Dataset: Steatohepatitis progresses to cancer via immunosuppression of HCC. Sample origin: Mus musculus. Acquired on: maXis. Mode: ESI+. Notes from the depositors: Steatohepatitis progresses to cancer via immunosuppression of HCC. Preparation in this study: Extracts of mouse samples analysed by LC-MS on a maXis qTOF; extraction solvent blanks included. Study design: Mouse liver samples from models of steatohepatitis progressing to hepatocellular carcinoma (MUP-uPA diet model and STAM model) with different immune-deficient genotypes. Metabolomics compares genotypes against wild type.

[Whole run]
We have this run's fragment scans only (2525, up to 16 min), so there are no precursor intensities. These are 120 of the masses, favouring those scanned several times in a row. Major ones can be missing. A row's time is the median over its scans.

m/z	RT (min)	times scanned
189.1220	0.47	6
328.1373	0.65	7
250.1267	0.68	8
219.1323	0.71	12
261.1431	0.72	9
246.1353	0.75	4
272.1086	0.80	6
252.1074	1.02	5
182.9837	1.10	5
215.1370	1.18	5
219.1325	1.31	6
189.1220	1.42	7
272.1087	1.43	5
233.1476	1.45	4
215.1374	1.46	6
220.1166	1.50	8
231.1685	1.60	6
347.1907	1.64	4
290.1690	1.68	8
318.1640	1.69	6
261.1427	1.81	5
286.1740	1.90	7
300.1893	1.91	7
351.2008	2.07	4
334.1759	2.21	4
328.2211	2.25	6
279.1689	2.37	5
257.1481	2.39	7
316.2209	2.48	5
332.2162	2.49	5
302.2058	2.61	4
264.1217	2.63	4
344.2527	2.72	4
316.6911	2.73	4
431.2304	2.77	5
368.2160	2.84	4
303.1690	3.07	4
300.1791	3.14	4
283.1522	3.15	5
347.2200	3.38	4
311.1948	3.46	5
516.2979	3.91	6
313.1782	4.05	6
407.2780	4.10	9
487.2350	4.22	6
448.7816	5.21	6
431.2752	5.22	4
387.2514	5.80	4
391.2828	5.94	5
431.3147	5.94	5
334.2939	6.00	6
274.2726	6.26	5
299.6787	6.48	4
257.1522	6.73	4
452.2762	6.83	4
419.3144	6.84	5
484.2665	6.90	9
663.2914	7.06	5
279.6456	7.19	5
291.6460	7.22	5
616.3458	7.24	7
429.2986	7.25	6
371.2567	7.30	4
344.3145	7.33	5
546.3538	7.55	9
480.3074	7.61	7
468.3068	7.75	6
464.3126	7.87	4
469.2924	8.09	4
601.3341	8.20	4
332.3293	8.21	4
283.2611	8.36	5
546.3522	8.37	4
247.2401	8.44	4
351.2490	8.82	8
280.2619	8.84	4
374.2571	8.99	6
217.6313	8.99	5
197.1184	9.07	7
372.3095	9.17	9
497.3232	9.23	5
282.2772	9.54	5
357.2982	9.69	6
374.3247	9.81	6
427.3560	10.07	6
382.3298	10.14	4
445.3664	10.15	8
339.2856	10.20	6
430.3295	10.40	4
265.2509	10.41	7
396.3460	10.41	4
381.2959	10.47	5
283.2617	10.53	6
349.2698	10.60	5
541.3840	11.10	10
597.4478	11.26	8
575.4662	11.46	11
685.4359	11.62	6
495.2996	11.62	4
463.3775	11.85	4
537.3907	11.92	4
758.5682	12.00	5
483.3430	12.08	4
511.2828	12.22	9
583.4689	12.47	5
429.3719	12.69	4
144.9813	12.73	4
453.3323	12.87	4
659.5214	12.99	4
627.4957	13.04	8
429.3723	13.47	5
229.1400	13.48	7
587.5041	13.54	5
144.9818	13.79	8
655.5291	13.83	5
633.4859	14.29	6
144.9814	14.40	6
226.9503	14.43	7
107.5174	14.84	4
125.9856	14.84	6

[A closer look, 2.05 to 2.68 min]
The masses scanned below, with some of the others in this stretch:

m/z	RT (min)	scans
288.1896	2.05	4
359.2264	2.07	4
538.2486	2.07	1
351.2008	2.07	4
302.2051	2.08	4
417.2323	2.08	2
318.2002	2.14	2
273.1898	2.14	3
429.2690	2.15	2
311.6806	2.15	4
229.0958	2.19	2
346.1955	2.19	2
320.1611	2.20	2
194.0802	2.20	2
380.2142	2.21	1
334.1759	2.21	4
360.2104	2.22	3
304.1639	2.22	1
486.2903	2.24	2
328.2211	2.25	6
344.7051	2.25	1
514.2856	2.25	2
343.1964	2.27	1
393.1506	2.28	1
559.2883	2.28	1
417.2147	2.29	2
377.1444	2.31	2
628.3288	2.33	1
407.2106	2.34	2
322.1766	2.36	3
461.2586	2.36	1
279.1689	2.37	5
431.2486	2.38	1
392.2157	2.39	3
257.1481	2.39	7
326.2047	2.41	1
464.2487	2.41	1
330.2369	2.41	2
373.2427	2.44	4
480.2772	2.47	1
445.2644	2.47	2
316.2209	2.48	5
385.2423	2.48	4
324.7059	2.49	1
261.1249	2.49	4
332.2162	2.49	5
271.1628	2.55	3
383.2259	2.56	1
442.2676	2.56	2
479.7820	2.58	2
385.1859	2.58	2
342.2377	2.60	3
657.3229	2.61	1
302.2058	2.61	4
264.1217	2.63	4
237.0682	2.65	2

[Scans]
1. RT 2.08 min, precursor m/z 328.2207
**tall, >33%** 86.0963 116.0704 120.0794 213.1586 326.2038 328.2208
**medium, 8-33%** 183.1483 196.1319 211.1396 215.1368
[M+H]+ of C16H29N3O4; a weak lead is Ile-Val-Pro, CCC(C)C(N)C(=O)NC(C(=O)N1CCCC1C(=O)O)C(C)C or something close to it.
Candidates for C16H29N3O4 [M+H]+, with the chance of each:
- Leu-Val-Pro, CC(C)CC(N)C(=O)NC(C(=O)N1CCCC1C(=O)O)C(C)C (0.06)
- Ile-Val-Pro, CCC(C)C(N)C(=O)NC(C(=O)N1CCCC1C(=O)O)C(C)C (0.06)
- something else (0.88)
Peaks:
- 328.2208 C16H30N3O4+ (precursor)
- 215.1368 C10H19N2O3+ loss of C6H11NO
- 213.1586 C11H21N2O2+ loss of C5H9NO2
- 196.1319 C11H18NO2+ loss of C5H12N2O2
- 183.1483 C10H19N2O+ loss of C6H11NO3
- 120.0794 C8H10N+
- 116.0704 C5H10NO2+
- 86.0963 C5H12N+

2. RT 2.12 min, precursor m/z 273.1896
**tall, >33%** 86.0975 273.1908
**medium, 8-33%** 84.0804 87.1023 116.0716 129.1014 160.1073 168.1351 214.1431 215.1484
Ion C12H25N4O3+, likely [M+H]+ of C12H24N4O3; structure open. A better scan would help confirm this.
Candidates for C12H24N4O3 [M+H]+, with the chance of each:
- CCC(C)C(NC(=O)CCCCNC(=N)N)C(=O)O (in silico) (0.10)
- CC(C)CC(NC(=O)CCCCNC(=N)N)C(=O)O (in silico) (0.06)
- something else (0.84)
Peaks:
- 273.1908 C12H25N4O3+ (precursor)
- 215.1484 C9H19N4O2+ loss of C3H6O
- 214.1431 C11H20NO3+ loss of CH5N3
- 160.1073 C6H14N3O2+ loss of C6H11NO
- 129.1014 C6H13N2O+ loss of C6H12N2O2
- 84.0804 C5H10N+ loss of C7H15N3O3

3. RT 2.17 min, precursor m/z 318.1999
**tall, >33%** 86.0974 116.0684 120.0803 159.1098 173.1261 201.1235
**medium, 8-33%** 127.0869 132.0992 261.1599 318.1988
Ion formula C14H28N3O5+; adduct and structure open. A better scan would help confirm this.

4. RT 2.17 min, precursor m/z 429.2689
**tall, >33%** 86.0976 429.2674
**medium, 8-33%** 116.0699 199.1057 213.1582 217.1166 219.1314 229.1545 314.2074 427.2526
Ion formula probably C20H37N4O6+.
Peaks:
- 429.2674 C20H37N4O6+ (precursor)
- 314.2074 C15H28N3O4+ loss of C5H9NO2
- 229.1545 C11H21N2O3+
- 219.1314 C9H19N2O4+
- 217.1166 C9H17N2O4+
- 213.1582 C11H21N2O2+
- 199.1057 C9H15N2O3+
- 116.0699 C5H10NO2+

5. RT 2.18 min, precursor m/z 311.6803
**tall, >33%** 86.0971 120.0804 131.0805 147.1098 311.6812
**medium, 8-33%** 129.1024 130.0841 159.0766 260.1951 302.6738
Fragments with one fitting formula: 86.0971 C5H12N+.

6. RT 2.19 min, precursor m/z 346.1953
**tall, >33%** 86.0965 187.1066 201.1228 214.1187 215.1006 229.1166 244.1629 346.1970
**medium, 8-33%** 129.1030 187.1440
Ion formula probably C15H28N3O6+.
Candidates for C15H27N3O6 [M+H]+, with the chance of each:
- Leu-Asp-Val, CC(C)CC(N)C(=O)NC(CC(=O)O)C(=O)NC(C(=O)O)C(C)C (0.16)
- Ile-Asp-Val, CCC(C)C(N)C(=O)NC(CC(=O)O)C(=O)NC(C(=O)O)C(C)C (0.10)
- Val-Asp-Ile, CCC(C)C(NC(=O)C(CC(=O)O)NC(=O)C(N)C(C)C)C(=O)O (0.07)
- something else (0.67)
Peaks:
- 346.1970 C15H28N3O6+ (precursor)
- 244.1629 C11H22N3O3+ loss of C4H6O3
- 229.1166 C10H17N2O4+ loss of C5H11NO2
- 215.1006 C9H15N2O4+ loss of C6H13NO2
- 201.1228 C9H17N2O3+ loss of C6H11NO3
- 187.1440 C9H19N2O2+ loss of C6H9NO4
- 187.1066 C8H15N2O3+ loss of C7H13NO3
- 86.0965 C5H12N+

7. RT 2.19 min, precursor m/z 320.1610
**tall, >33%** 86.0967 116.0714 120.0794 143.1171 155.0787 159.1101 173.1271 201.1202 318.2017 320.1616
Ion formula probably C13H26N3O4S+. A better scan would help confirm this.
Candidates for C13H25N3O4S [M+H]+, with the chance of each:
- Leu-Gly-Met, CSCCC(NC(=O)CNC(=O)C(N)CC(C)C)C(=O)O (0.13)
- Gly-Leu-Met, CSCCC(NC(=O)C(CC(C)C)NC(=O)CN)C(=O)O (0.07)
- Gly-Met-Leu, CSCCC(NC(=O)CN)C(=O)NC(CC(C)C)C(=O)O (0.04)
- Met-Gly-Leu, CSCCC(N)C(=O)NCC(=O)NC(CC(C)C)C(=O)O (0.03)
- something else (0.73)
Peaks:
- 320.1616 C13H26N3O4S+ (precursor)
- 173.1271 C8H17N2O2+ loss of C5H9NO2S
- 143.1171 C7H15N2O+ loss of C6H11NO3S
- 120.0794 C8H10N+
- 116.0714 C5H10NO2+
- 86.0967 C5H12N+

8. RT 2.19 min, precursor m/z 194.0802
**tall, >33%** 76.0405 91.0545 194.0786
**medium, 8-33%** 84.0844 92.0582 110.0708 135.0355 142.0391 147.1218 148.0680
Ion formula C10H12NO3+; adduct and structure open. A better scan would help confirm this.

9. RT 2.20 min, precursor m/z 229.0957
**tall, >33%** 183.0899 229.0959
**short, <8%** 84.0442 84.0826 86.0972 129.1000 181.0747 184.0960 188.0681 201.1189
Tentatively CC1=NC(C(=O)O)Cc2c1[nH]c1ccccc21 (C13H12N2O2, [M+H]+). A better scan would help confirm this.
Candidates for C13H12N2O2 [M+H]+, with the chance of each:
- CC1=NC(C(=O)O)Cc2c1[nH]c1ccccc21 (0.56)
- something else (0.44)
Peaks:
- 229.0959 C13H13N2O2+ (precursor)
- 188.0681 C11H10NO2+ loss of C2H3N
- 183.0899 C12H11N2+ loss of CH2O2
- 181.0747 C12H9N2+ loss of CH4O2
- 84.0442 C4H6NO+ loss of C9H7NO

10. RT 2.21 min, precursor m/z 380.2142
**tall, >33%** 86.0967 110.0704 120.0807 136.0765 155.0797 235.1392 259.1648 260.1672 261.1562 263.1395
Ion formula probably C19H30N3O5+. A better scan would help confirm this.
Candidates for C19H29N3O5 [M+H]+, with the chance of each:
- Leu-Phe-Thr, CC(C)CC(N)C(=O)NC(Cc1ccccc1)C(=O)NC(C(=O)O)C(C)O (0.05)
- Phe-Ile-Thr, CCC(C)C(NC(=O)C(N)Cc1ccccc1)C(=O)NC(C(=O)O)C(C)O (0.05)
- Phe-Leu-Thr, CC(C)CC(NC(=O)C(N)Cc1ccccc1)C(=O)NC(C(=O)O)C(C)O (0.04)
- Ile-Phe-Thr, CCC(C)C(N)C(=O)NC(Cc1ccccc1)C(=O)NC(C(=O)O)C(C)O (0.03)
- something else (0.83)
Peaks:
- 263.1395 C14H19N2O3+ loss of C5H11NO2
- 259.1648 C12H23N2O4+ loss of C7H7NO
- 155.0797 C7H11N2O2+
- 120.0807 C8H10N+
- 110.0704 C5H8N3+
- 86.0967 C5H12N+

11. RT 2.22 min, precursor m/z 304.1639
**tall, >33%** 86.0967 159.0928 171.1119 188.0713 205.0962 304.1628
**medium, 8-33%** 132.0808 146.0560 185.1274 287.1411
Ion formula C16H22N3O3+; adduct and structure open. Likely class: Carboxylic acids and derivatives.
Peaks:
- 304.1628 C16H22N3O3+ (precursor)
- 205.0962 C11H13N2O2+ loss of C5H9NO
- 188.0713 C11H10NO2+ loss of C5H12N2O
- 185.1274 C9H17N2O2+ loss of C7H5NO
- 171.1119 C8H15N2O2+ loss of C8H7NO
- 146.0560 C4H8N3O3+ loss of C12H14
- 132.0808 C9H10N+ loss of C7H12N2O3
- 86.0967 C5H12N+

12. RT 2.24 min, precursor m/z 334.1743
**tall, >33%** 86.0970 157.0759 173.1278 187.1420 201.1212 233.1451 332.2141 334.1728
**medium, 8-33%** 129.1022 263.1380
Ion C17H24N3O4+, likely [M+H]+ of C17H23N3O4; structure open. A better scan would help confirm this.
Peaks:
- 334.1728 C17H24N3O4+ (precursor)
- 263.1380 C14H19N2O3+ loss of C3H5NO
- 201.1212 C9H17N2O3+ loss of C8H7NO
- 187.1420 C9H19N2O2+ loss of C8H5NO2
- 173.1278 C8H17N2O2+ loss of C9H7NO2
- 157.0759 C10H9N2+ loss of C7H15NO4
- 129.1022 C6H13N2O+
- 86.0970 C5H12N+

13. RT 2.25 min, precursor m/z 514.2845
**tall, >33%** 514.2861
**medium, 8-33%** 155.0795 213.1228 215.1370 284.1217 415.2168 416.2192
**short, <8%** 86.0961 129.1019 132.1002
Ion C23H40N5O8+, likely [M+H]+ of C23H39N5O8; structure open. A better scan would help confirm this.
Peaks:
- 514.2861 C23H40N5O8+ (precursor)
- 416.2192 C22H30N3O5+
- 415.2168 C18H31N4O7+ loss of C5H9NO
- 284.1217 C12H18N3O5+
- 215.1370 C10H19N2O3+
- 213.1228 C10H17N2O3+
- 132.1002 C6H14NO2+
- 129.1019 C6H13N2O+
- 86.0961 C5H12N+

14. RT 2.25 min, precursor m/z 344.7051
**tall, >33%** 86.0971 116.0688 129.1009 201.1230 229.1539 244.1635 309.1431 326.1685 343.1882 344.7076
Fragments with one fitting formula: 116.0688 C5H10NO2+, 86.0971 C5H12N+.

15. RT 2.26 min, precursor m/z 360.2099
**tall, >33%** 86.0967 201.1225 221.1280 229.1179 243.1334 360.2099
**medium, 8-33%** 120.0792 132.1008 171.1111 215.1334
Ion C16H30N3O6+, likely [M+H]+ of C16H29N3O6; structure open.
Peaks:
- 360.2099 C16H30N3O6+ (precursor)
- 243.1334 C11H19N2O4+ loss of C5H11NO2
- 229.1179 C10H17N2O4+ loss of C6H13NO2
- 201.1225 C9H17N2O3+ loss of C7H13NO3
- 171.1111 C8H15N2O2+ loss of C8H15NO4
- 132.1008 C6H14NO2+
- 120.0792 C8H10N+
- 86.0967 C5H12N+

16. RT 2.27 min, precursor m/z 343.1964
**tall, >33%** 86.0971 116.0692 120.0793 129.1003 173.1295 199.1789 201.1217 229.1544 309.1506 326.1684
Ion formula probably C15H27N4O5+.
Candidates for C15H26N4O5 [M+H]+, with the chance of each:
- Leu-Asn-Pro, CC(C)CC(N)C(=O)NC(CC(N)=O)C(=O)N1CCCC1C(=O)O (0.08)
- CCC(C)C(NC(=O)C(C)NC(N)=O)C(=O)N1CCCC1C(=O)O (in silico) (0.05)
- Asn-Leu-Pro, CC(C)CC(NC(=O)C(N)CC(N)=O)C(=O)N1CCCC1C(=O)O (0.04)
- something else (0.83)
Peaks:
- 326.1684 C15H24N3O5+ loss of NH3
- 229.1544 C11H21N2O3+ loss of C4H6N2O2
- 201.1217 C9H17N2O3+ loss of C6H10N2O2
- 199.1789 C11H23N2O+ loss of C4H4N2O4
- 129.1003 C6H13N2O+
- 120.0793 C8H10N+
- 116.0692 C5H10NO2+
- 86.0971 C5H12N+

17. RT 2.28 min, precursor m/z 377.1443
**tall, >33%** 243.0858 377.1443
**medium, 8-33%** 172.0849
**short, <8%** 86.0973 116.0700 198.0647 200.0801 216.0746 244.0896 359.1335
[M+H]+ of C17H20N4O6, probably Riboflavin, Cc1cc2nc3c(=O)[nH]c(=O)nc-3n(CC(O)C(O)C(O)CO)c2cc1C. Likely class: Pteridines and derivatives.
Candidates for C17H20N4O6 [M+H]+, with the chance of each:
- Riboflavin, Cc1cc2nc3c(=O)[nH]c(=O)nc-3n(CC(O)C(O)C(O)CO)c2cc1C (0.90)
- something else (0.10)
Peaks:
- 377.1443 C17H21N4O6+ (precursor)
- 359.1335 C17H19N4O5+ loss of H2O
- 216.0746 C11H10N3O2+ loss of C6H11NO4
- 200.0801 C11H10N3O+ loss of C6H11NO5
- 198.0647 C11H8N3O+ loss of C6H13NO5
- 172.0849 C10H10N3+
- 116.0700 C5H10NO2+
- 86.0973 C5H12N+

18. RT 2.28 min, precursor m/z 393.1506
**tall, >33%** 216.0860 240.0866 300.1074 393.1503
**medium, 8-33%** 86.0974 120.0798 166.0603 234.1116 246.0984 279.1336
Ion C16H21N6O6+, likely [M+H]+ of C16H20N6O6; structure open. A better scan would help confirm this.
Candidates for C16H20N6O6 [M+H]+, with the chance of each:
- COC(=O)NC(C(=O)OC)C(O)Cc1c(C)nc2n(C)c3nc[nH]c3c(=O)n12 (0.30)
- something else (0.70)
Peaks:
- 393.1503 C16H21N6O6+ (precursor)
- 300.1074 C14H14N5O3+ loss of C2H7NO3
- 246.0984 C11H12N5O2+ loss of C5H9NO4
- 234.1116 C13H16NO3+ loss of C3H5N5O3
- 166.0603 C7H8N3O2+
- 120.0798 C8H10N+

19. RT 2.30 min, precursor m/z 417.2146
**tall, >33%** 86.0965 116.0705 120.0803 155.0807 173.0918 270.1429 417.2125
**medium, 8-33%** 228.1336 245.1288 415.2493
[M+H]+ of C21H28N4O5; a weak lead is NC(Cc1ccccc1)C(=O)N1CCCC1C(=O)NCC(=O)N1CCCC1C(=O)O or something close to it.
Peaks:
- 417.2125 C21H29N4O5+ (precursor)
- 270.1429 C12H20N3O4+ loss of C9H9NO
- 245.1288 C14H17N2O2+ loss of C7H12N2O3
- 228.1336 C10H18N3O3+ loss of C11H11NO2
- 173.0918 C7H13N2O3+
- 155.0807 C7H11N2O2+
- 120.0803 C8H10N+
- 116.0705 C5H10NO2+
- 86.0965 C5H12N+

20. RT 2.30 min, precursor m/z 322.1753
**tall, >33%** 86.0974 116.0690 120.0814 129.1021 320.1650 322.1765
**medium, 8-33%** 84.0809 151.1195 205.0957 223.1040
Ion formula probably C16H24N3O4+.
Peaks:
- 322.1765 C16H24N3O4+ (precursor)
- 205.0957 C11H13N2O2+ loss of C5H11NO2
- 129.1021 C6H13N2O+ loss of C10H11NO3
- 120.0814 C8H10N+
- 116.0690 C5H10NO2+
- 86.0974 C5H12N+
- 84.0809 C5H10N+

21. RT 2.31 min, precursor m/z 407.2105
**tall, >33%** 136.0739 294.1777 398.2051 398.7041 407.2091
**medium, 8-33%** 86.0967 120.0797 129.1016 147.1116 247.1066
Fragments with one fitting formula: 86.0967 C5H12N+.

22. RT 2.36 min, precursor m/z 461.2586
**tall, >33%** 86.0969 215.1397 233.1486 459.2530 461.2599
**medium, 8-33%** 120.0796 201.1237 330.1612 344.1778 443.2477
Ion C20H37N4O8+, likely [M+H]+ of C20H36N4O8; structure open. A better scan would help confirm this.
Peaks:
- 443.2477 C20H35N4O7+ loss of H2O
- 344.1778 C15H26N3O6+ loss of C5H11NO2
- 233.1486 C10H21N2O4+
- 215.1397 C10H19N2O3+
- 201.1237 C9H17N2O3+
- 120.0796 C8H10N+
- 86.0969 C5H12N+

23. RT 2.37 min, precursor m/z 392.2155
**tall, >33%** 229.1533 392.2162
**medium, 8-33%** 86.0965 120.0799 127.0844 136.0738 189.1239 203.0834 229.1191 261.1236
Ion C20H30N3O5+, likely [M+H]+ of C20H29N3O5; structure open. A better scan would help confirm this.
Candidates for C20H29N3O5 [M+H]+, with the chance of each:
- Tyr-Pro-Ile, CCC(C)C(NC(=O)C1CCCN1C(=O)C(N)Cc1ccc(O)cc1)C(=O)O (0.06)
- Tyr-Pro-Leu, CC(C)CC(NC(=O)C1CCCN1C(=O)C(N)Cc1ccc(O)cc1)C(=O)O (0.05)
- something else (0.89)
Peaks:
- 392.2162 C20H30N3O5+ (precursor)
- 261.1236 C14H17N2O3+ loss of C6H13NO2
- 229.1533 C11H21N2O3+ loss of C9H9NO2
- 203.0834 C16H11+
- 189.1239 C8H17N2O3+
- 136.0738 C8H10NO+
- 120.0799 C8H10N+
- 86.0965 C5H12N+

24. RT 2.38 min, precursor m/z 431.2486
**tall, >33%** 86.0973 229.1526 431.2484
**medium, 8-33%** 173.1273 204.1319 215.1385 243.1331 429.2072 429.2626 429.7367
Ion C19H35N4O7+, likely [M+H]+ of C19H34N4O7; structure open. A better scan would help confirm this.
Peaks:
- 431.2484 C19H35N4O7+ (precursor)
- 243.1331 C11H19N2O4+ loss of C8H16N2O3
- 229.1526 C11H21N2O3+
- 215.1385 C10H19N2O3+
- 204.1319 C8H18N3O3+
- 173.1273 C8H17N2O2+
- 86.0973 C5H12N+

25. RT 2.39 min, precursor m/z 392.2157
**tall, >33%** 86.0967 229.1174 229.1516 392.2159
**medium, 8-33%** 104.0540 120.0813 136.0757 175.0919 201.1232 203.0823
Ion C20H30N3O5+, likely [M+H]+ of C20H29N3O5; structure open.
Candidates for C20H29N3O5 [M+H]+, with the chance of each:
- Tyr-Pro-Ile, CCC(C)C(NC(=O)C1CCCN1C(=O)C(N)Cc1ccc(O)cc1)C(=O)O (0.08)
- Tyr-Pro-Leu, CC(C)CC(NC(=O)C1CCCN1C(=O)C(N)Cc1ccc(O)cc1)C(=O)O (0.07)
- something else (0.85)
Peaks:
- 392.2159 C20H30N3O5+ (precursor)
- 229.1516 C11H21N2O3+ loss of C9H9NO2
- 229.1174 C10H17N2O4+ loss of C10H13NO
- 201.1232 C9H17N2O3+ loss of C11H13NO2
- 136.0757 C8H10NO+
- 120.0813 C8H10N+
- 86.0967 C5H12N+

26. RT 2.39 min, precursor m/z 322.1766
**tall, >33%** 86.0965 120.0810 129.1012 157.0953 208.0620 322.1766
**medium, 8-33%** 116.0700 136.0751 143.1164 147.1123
Ion formula probably C16H24N3O4+. A better scan would help confirm this.
Peaks:
- 322.1766 C16H24N3O4+ (precursor)
- 157.0953 C7H13N2O2+ loss of C9H11NO2
- 147.1123 C6H15N2O2+ loss of C10H9NO2
- 143.1164 C7H15N2O+ loss of C9H9NO3
- 136.0751 C8H10NO+ loss of C8H14N2O3
- 129.1012 C6H13N2O+ loss of C10H11NO3
- 120.0810 C8H10N+
- 116.0700 C5H10NO2+
- 86.0965 C5H12N+

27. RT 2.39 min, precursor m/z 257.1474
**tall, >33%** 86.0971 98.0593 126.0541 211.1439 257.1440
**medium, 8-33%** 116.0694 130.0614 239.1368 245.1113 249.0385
Ion C12H21N2O4+, likely [M+H]+ of C12H20N2O4; structure open. Likely class: Carboxylic acids and derivatives.
Peaks:
- 239.1368 C12H19N2O3+ loss of H2O
- 211.1439 C11H19N2O2+ loss of CH2O2
- 126.0541 C6H8NO2+ loss of C6H13NO2
- 116.0694 C5H10NO2+ loss of C7H11NO2
- 98.0593 C5H8NO+ loss of C7H13NO3
- 86.0971 C5H12N+ loss of C7H9NO4

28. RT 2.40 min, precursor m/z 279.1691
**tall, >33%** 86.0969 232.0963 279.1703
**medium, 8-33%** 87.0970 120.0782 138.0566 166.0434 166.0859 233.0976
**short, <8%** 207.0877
Ion C15H23N2O3+, likely [M+H]+ of C15H22N2O3; structure open.
Candidates for C15H22N2O3 [M+H]+, with the chance of each:
- H-Leu-Phe-OH, CC(C)CC(N)C(=O)NC(Cc1ccccc1)C(=O)O (0.14)
- something else (0.86)
Peaks:
- 279.1703 C15H23N2O3+ (precursor)
- 166.0859 C9H12NO2+ loss of C6H11NO
- 86.0969 C5H12N+ loss of C10H11NO3

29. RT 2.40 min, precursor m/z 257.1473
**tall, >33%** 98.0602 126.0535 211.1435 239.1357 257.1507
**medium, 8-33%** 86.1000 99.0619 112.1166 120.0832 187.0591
Ion C12H21N2O4+, likely [M+H]+ of C12H20N2O4; structure open. Likely class: Carboxylic acids and derivatives.
Peaks:
- 257.1507 C12H21N2O4+ (precursor)
- 239.1357 C12H19N2O3+ loss of H2O
- 211.1435 C11H19N2O2+ loss of CH2O2
- 126.0535 C6H8NO2+ loss of C6H13NO2
- 98.0602 C5H8NO+ loss of C7H13NO3

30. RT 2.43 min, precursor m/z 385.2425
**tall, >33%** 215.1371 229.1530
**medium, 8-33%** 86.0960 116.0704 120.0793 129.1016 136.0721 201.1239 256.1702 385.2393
Ion C18H33N4O5+, likely [M+H]+ of C18H32N4O5; structure open.
Peaks:
- 385.2393 C18H33N4O5+ (precursor)
- 256.1702 C17H22NO+
- 229.1530 C11H21N2O3+ loss of C7H12N2O2
- 215.1371 C10H19N2O3+ loss of C8H14N2O2
- 201.1239 C9H17N2O3+ loss of C9H16N2O2
- 129.1016 C6H13N2O+
- 120.0793 C8H10N+
- 116.0704 C5H10NO2+
- 86.0960 C5H12N+

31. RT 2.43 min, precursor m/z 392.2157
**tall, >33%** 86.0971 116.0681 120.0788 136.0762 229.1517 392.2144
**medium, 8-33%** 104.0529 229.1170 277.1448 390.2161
Ion C20H30N3O5+, likely [M+H]+ of C20H29N3O5; structure open. A better scan would help confirm this.
Candidates for C20H29N3O5 [M+H]+, with the chance of each:
- Tyr-Pro-Ile, CCC(C)C(NC(=O)C1CCCN1C(=O)C(N)Cc1ccc(O)cc1)C(=O)O (0.06)
- Tyr-Pro-Leu, CC(C)CC(NC(=O)C1CCCN1C(=O)C(N)Cc1ccc(O)cc1)C(=O)O (0.05)
- something else (0.89)
Peaks:
- 392.2144 C20H30N3O5+ (precursor)
- 229.1517 C11H21N2O3+ loss of C9H9NO2
- 229.1170 C10H17N2O4+ loss of C10H13NO
- 136.0762 C8H10NO+
- 120.0788 C8H10N+
- 86.0971 C5H12N+

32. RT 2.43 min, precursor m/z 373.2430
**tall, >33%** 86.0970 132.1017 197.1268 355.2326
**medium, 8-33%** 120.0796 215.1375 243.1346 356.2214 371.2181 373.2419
Ion formula probably C17H33N4O5+.
Candidates for C17H32N4O5 [M+H]+, with the chance of each:
- Leu-Gln-Leu, CC(C)CC(N)C(=O)NC(CCC(N)=O)C(=O)NC(CC(C)C)C(=O)O (0.10)
- Leu-Gln-Ile, CCC(C)C(NC(=O)C(CCC(N)=O)NC(=O)C(N)CC(C)C)C(=O)O (0.08)
- Gln-Ile-Leu, CCC(C)C(NC(=O)C(N)CCC(N)=O)C(=O)NC(CC(C)C)C(=O)O (0.07)
- Gln-Ile-Ile, CCC(C)C(NC(=O)C(NC(=O)C(N)CCC(N)=O)C(C)CC)C(=O)O (0.06)
- CCC(C)C(NC(=O)C(NC(=O)C(CCN)NC=O)C(C)CC)C(=O)O (in silico) (0.04)
- something else (0.65)
Peaks:
- 373.2419 C17H33N4O5+ (precursor)
- 355.2326 C17H31N4O4+ loss of H2O
- 215.1375 C10H19N2O3+ loss of C7H14N2O2
- 197.1268 C10H17N2O2+ loss of C7H16N2O3
- 132.1017 C6H14NO2+
- 120.0796 C8H10N+
- 86.0970 C5H12N+

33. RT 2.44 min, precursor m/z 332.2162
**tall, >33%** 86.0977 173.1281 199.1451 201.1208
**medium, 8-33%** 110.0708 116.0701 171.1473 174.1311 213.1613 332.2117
Ion C15H30N3O5+, likely [M+H]+ of C15H29N3O5; structure open. A better scan would help confirm this.
Peaks:
- 201.1208 C9H17N2O3+ loss of C6H13NO2
- 173.1281 C8H17N2O2+ loss of C7H13NO3
- 171.1473 C9H19N2O+ loss of C6H11NO4
- 116.0701 C5H10NO2+
- 110.0708 C5H8N3+

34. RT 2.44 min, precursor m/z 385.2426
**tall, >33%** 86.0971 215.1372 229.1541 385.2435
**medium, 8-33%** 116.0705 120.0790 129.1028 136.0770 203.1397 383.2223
Ion C18H33N4O5+, likely [M+H]+ of C18H32N4O5; structure open.
Peaks:
- 385.2435 C18H33N4O5+ (precursor)
- 229.1541 C11H21N2O3+ loss of C7H12N2O2
- 215.1372 C10H19N2O3+ loss of C8H14N2O2
- 203.1397 C9H19N2O3+ loss of C9H14N2O2
- 129.1028 C6H13N2O+
- 120.0790 C8H10N+
- 116.0705 C5H10NO2+
- 86.0971 C5H12N+

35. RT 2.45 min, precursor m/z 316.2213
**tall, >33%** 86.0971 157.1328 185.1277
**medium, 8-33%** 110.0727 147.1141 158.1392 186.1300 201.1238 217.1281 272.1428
Ion formula probably C15H30N3O4+. A better scan would help confirm this.
Candidates for C15H29N3O4 [M+H]+, with the chance of each:
- Leu-Ala-Leu, CC(C)CC(N)C(=O)NC(C)C(=O)NC(CC(C)C)C(=O)O (0.11)
- Ala-Ile-Ile, CCC(C)C(NC(=O)C(NC(=O)C(C)N)C(C)CC)C(=O)O (0.05)
- Ala-Leu-Leu, CC(C)CC(NC(=O)C(CC(C)C)NC(=O)C(C)N)C(=O)O (0.04)
- Ala-Ile-Leu, CCC(C)C(NC(=O)C(C)N)C(=O)NC(CC(C)C)C(=O)O (0.03)
- Ala-Leu-Ile, CCC(C)C(NC(=O)C(CC(C)C)NC(=O)C(C)N)C(=O)O (0.03)
- something else (0.74)
Peaks:
- 201.1238 C9H17N2O3+ loss of C6H13NO
- 185.1277 C9H17N2O2+ loss of C6H13NO2
- 157.1328 C8H17N2O+ loss of C7H13NO3
- 86.0971 C5H12N+

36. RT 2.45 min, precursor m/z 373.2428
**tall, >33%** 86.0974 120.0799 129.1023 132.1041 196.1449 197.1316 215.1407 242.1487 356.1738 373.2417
Ion formula probably C17H33N4O5+.
Candidates for C17H32N4O5 [M+H]+, with the chance of each:
- Leu-Gln-Leu, CC(C)CC(N)C(=O)NC(CCC(N)=O)C(=O)NC(CC(C)C)C(=O)O (0.09)
- Gln-Ile-Leu, CCC(C)C(NC(=O)C(N)CCC(N)=O)C(=O)NC(CC(C)C)C(=O)O (0.06)
- CCC(C)C(NC(=O)C(NC(=O)C(CCN)NC=O)C(C)CC)C(=O)O (in silico) (0.05)
- Gln-Ile-Ile, CCC(C)C(NC(=O)C(NC(=O)C(N)CCC(N)=O)C(C)CC)C(=O)O (0.05)
- CCCCC(NC(=O)CCN)C(=O)NCC(=O)NC(C(=O)O)C(C)CC (0.03)
- something else (0.72)
Peaks:
- 373.2417 C17H33N4O5+ (precursor)
- 242.1487 C11H20N3O3+ loss of C6H13NO2
- 215.1407 C15H19O+
- 197.1316 C15H17+
- 129.1023 C6H13N2O+
- 120.0799 C8H10N+

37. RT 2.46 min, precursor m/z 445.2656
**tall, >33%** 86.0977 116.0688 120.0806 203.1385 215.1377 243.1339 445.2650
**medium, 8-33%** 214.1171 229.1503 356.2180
Ion C20H37N4O7+, likely [M+H]+ of C20H36N4O7; structure open.
Peaks:
- 445.2650 C20H37N4O7+ (precursor)
- 356.2180 C17H30N3O5+ loss of C3H7NO2
- 243.1339 C11H19N2O4+
- 215.1377 C10H19N2O3+
- 214.1171 C9H16N3O3+
- 203.1385 C9H19N2O3+
- 120.0806 C8H10N+

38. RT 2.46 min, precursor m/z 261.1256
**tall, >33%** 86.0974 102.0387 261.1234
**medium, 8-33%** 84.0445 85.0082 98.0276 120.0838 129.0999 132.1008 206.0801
Ion formula probably C11H21N2O3S+. A better scan would help confirm this.

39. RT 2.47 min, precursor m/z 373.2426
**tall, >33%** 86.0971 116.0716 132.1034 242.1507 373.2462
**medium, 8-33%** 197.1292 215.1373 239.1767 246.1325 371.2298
Ion formula probably C17H33N4O5+. A better scan would help confirm this.
Candidates for C17H32N4O5 [M+H]+, with the chance of each:
- Leu-Gln-Leu, CC(C)CC(N)C(=O)NC(CCC(N)=O)C(=O)NC(CC(C)C)C(=O)O (0.05)
- Gln-Ile-Leu, CCC(C)C(NC(=O)C(N)CCC(N)=O)C(=O)NC(CC(C)C)C(=O)O (0.04)
- CCC(C)C(NC(=O)C(NC(=O)C(CCN)NC=O)C(C)CC)C(=O)O (in silico) (0.03)
- Gln-Ile-Ile, CCC(C)C(NC(=O)C(NC(=O)C(N)CCC(N)=O)C(C)CC)C(=O)O (0.03)
- something else (0.85)
Peaks:
- 373.2462 C17H33N4O5+ (precursor)
- 246.1325 C11H20NO5+ loss of C6H13N3
- 215.1373 C10H19N2O3+ loss of C7H14N2O2
- 86.0971 C5H12N+

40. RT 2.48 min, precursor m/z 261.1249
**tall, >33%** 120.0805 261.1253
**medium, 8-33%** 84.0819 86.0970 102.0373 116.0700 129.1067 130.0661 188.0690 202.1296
Ion C11H21N2O3S+, likely [M+H]+ of C11H20N2O3S; structure open. A better scan would help confirm this.
Peaks:
- 261.1253 C11H21N2O3S+ (precursor)
- 120.0805 C8H10N+
- 116.0700 C5H10NO2+ loss of C6H11NOS
- 102.0373 C4H8NS+ loss of C7H13NO3
- 86.0970 C5H12N+ loss of C6H9NO3S

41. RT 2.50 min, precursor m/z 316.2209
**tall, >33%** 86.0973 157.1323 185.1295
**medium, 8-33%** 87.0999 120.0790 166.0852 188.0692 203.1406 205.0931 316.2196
Ion C15H30N3O4+, likely [M+H]+ of C15H29N3O4; structure open. A better scan would help confirm this.
Candidates for C15H29N3O4 [M+H]+, with the chance of each:
- Leu-Ala-Leu, CC(C)CC(N)C(=O)NC(C)C(=O)NC(CC(C)C)C(=O)O (0.11)
- Ala-Ile-Ile, CCC(C)C(NC(=O)C(NC(=O)C(C)N)C(C)CC)C(=O)O (0.05)
- Ala-Leu-Leu, CC(C)CC(NC(=O)C(CC(C)C)NC(=O)C(C)N)C(=O)O (0.04)
- Ala-Ile-Leu, CCC(C)C(NC(=O)C(C)N)C(=O)NC(CC(C)C)C(=O)O (0.03)
- Ala-Leu-Ile, CCC(C)C(NC(=O)C(CC(C)C)NC(=O)C(C)N)C(=O)O (0.03)
- something else (0.74)
Peaks:
- 316.2196 C15H30N3O4+ (precursor)
- 166.0852 C9H12NO2+
- 157.1323 C8H17N2O+ loss of C7H13NO3
- 120.0790 C8H10N+
- 86.0973 C5H12N+

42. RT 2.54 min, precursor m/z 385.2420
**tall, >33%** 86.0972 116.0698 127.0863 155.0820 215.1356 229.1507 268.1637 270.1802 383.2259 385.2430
Ion C18H33N4O5+, likely [M+H]+ of C18H32N4O5; structure open.
Peaks:
- 385.2430 C18H33N4O5+ (precursor)
- 270.1802 C13H24N3O3+ loss of C5H9NO2
- 268.1637 C13H22N3O3+ loss of C5H11NO2
- 155.0820 C7H11N2O2+
- 127.0863 C6H11N2O+
- 116.0698 C5H10NO2+
- 86.0972 C5H12N+

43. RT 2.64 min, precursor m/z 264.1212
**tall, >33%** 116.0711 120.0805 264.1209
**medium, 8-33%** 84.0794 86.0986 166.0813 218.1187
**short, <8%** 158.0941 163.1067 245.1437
Ion C14H18NO4+, likely [M+H]+ of C14H17NO4; structure open.
Peaks:
- 264.1209 C14H18NO4+ (precursor)
- 120.0805 C8H10N+ loss of C6H8O4
- 116.0711 C5H10NO2+ loss of C9H8O2
- 84.0794 C5H10N+ loss of C9H8O4

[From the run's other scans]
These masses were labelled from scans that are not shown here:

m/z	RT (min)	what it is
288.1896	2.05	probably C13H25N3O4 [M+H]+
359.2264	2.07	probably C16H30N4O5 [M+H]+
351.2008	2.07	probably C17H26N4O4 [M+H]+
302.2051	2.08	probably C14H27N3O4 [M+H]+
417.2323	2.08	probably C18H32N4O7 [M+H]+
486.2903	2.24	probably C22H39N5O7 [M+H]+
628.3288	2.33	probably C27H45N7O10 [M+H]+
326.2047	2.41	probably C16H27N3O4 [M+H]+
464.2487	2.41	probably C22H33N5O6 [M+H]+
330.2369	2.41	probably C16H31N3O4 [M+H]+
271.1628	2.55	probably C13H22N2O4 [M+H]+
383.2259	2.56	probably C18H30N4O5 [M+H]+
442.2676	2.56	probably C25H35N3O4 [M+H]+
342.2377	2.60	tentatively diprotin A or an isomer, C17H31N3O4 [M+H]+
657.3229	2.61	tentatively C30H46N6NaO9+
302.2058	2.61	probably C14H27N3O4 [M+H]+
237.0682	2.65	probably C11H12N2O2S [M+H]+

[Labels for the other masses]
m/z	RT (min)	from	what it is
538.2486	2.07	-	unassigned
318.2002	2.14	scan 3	probably C14H28N3O5+
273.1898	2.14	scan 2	probably C12H24N4O3 [M+H]+
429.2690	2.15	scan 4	tentatively C20H37N4O6+
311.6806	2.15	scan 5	unassigned
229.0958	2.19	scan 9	tentatively CC1=NC(C(=O)O)Cc2c1[nH]c1ccccc21, C13H12N2O2 [M+H]+
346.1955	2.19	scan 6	tentatively C15H28N3O6+
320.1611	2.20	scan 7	tentatively C13H26N3O4S+
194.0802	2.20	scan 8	probably C10H12NO3+
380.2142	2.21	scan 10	tentatively C19H30N3O5+
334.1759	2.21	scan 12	probably C17H23N3O4 [M+H]+
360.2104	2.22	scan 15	probably C16H29N3O6 [M+H]+
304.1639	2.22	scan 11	C16H22N3O3+
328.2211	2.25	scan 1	tentatively Ile-Val-Pro or an isomer, C16H29N3O4 [M+H]+
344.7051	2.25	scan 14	unassigned
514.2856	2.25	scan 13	probably C23H39N5O8 [M+H]+
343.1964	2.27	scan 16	tentatively C15H27N4O5+
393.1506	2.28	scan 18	probably C16H20N6O6 [M+H]+
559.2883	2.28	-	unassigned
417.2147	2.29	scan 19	tentatively NC(Cc1ccccc1)C(=O)N1CCCC1C(=O)NCC(=O)N1CCCC1C(=O)O or an isomer, C21H28N4O5 [M+H]+
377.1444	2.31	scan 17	likely Riboflavin, C17H20N4O6 [M+H]+
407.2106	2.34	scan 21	unassigned
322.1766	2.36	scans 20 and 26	tentatively C16H24N3O4+
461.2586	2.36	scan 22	probably C20H36N4O8 [M+H]+
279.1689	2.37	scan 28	probably C15H22N2O3 [M+H]+
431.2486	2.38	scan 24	probably C19H34N4O7 [M+H]+
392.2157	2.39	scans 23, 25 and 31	probably C20H29N3O5 [M+H]+
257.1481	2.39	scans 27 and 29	probably C12H20N2O4 [M+H]+
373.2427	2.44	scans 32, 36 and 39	tentatively C17H33N4O5+
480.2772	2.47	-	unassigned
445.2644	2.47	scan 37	probably C20H36N4O7 [M+H]+
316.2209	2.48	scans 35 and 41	probably C15H29N3O4 [M+H]+
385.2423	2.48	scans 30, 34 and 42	probably C18H32N4O5 [M+H]+
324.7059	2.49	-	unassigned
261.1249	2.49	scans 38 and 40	probably C11H20N2O3S [M+H]+
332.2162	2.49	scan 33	probably C15H29N3O5 [M+H]+
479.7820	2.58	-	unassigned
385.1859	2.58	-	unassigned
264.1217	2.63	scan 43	probably C14H17NO4 [M+H]+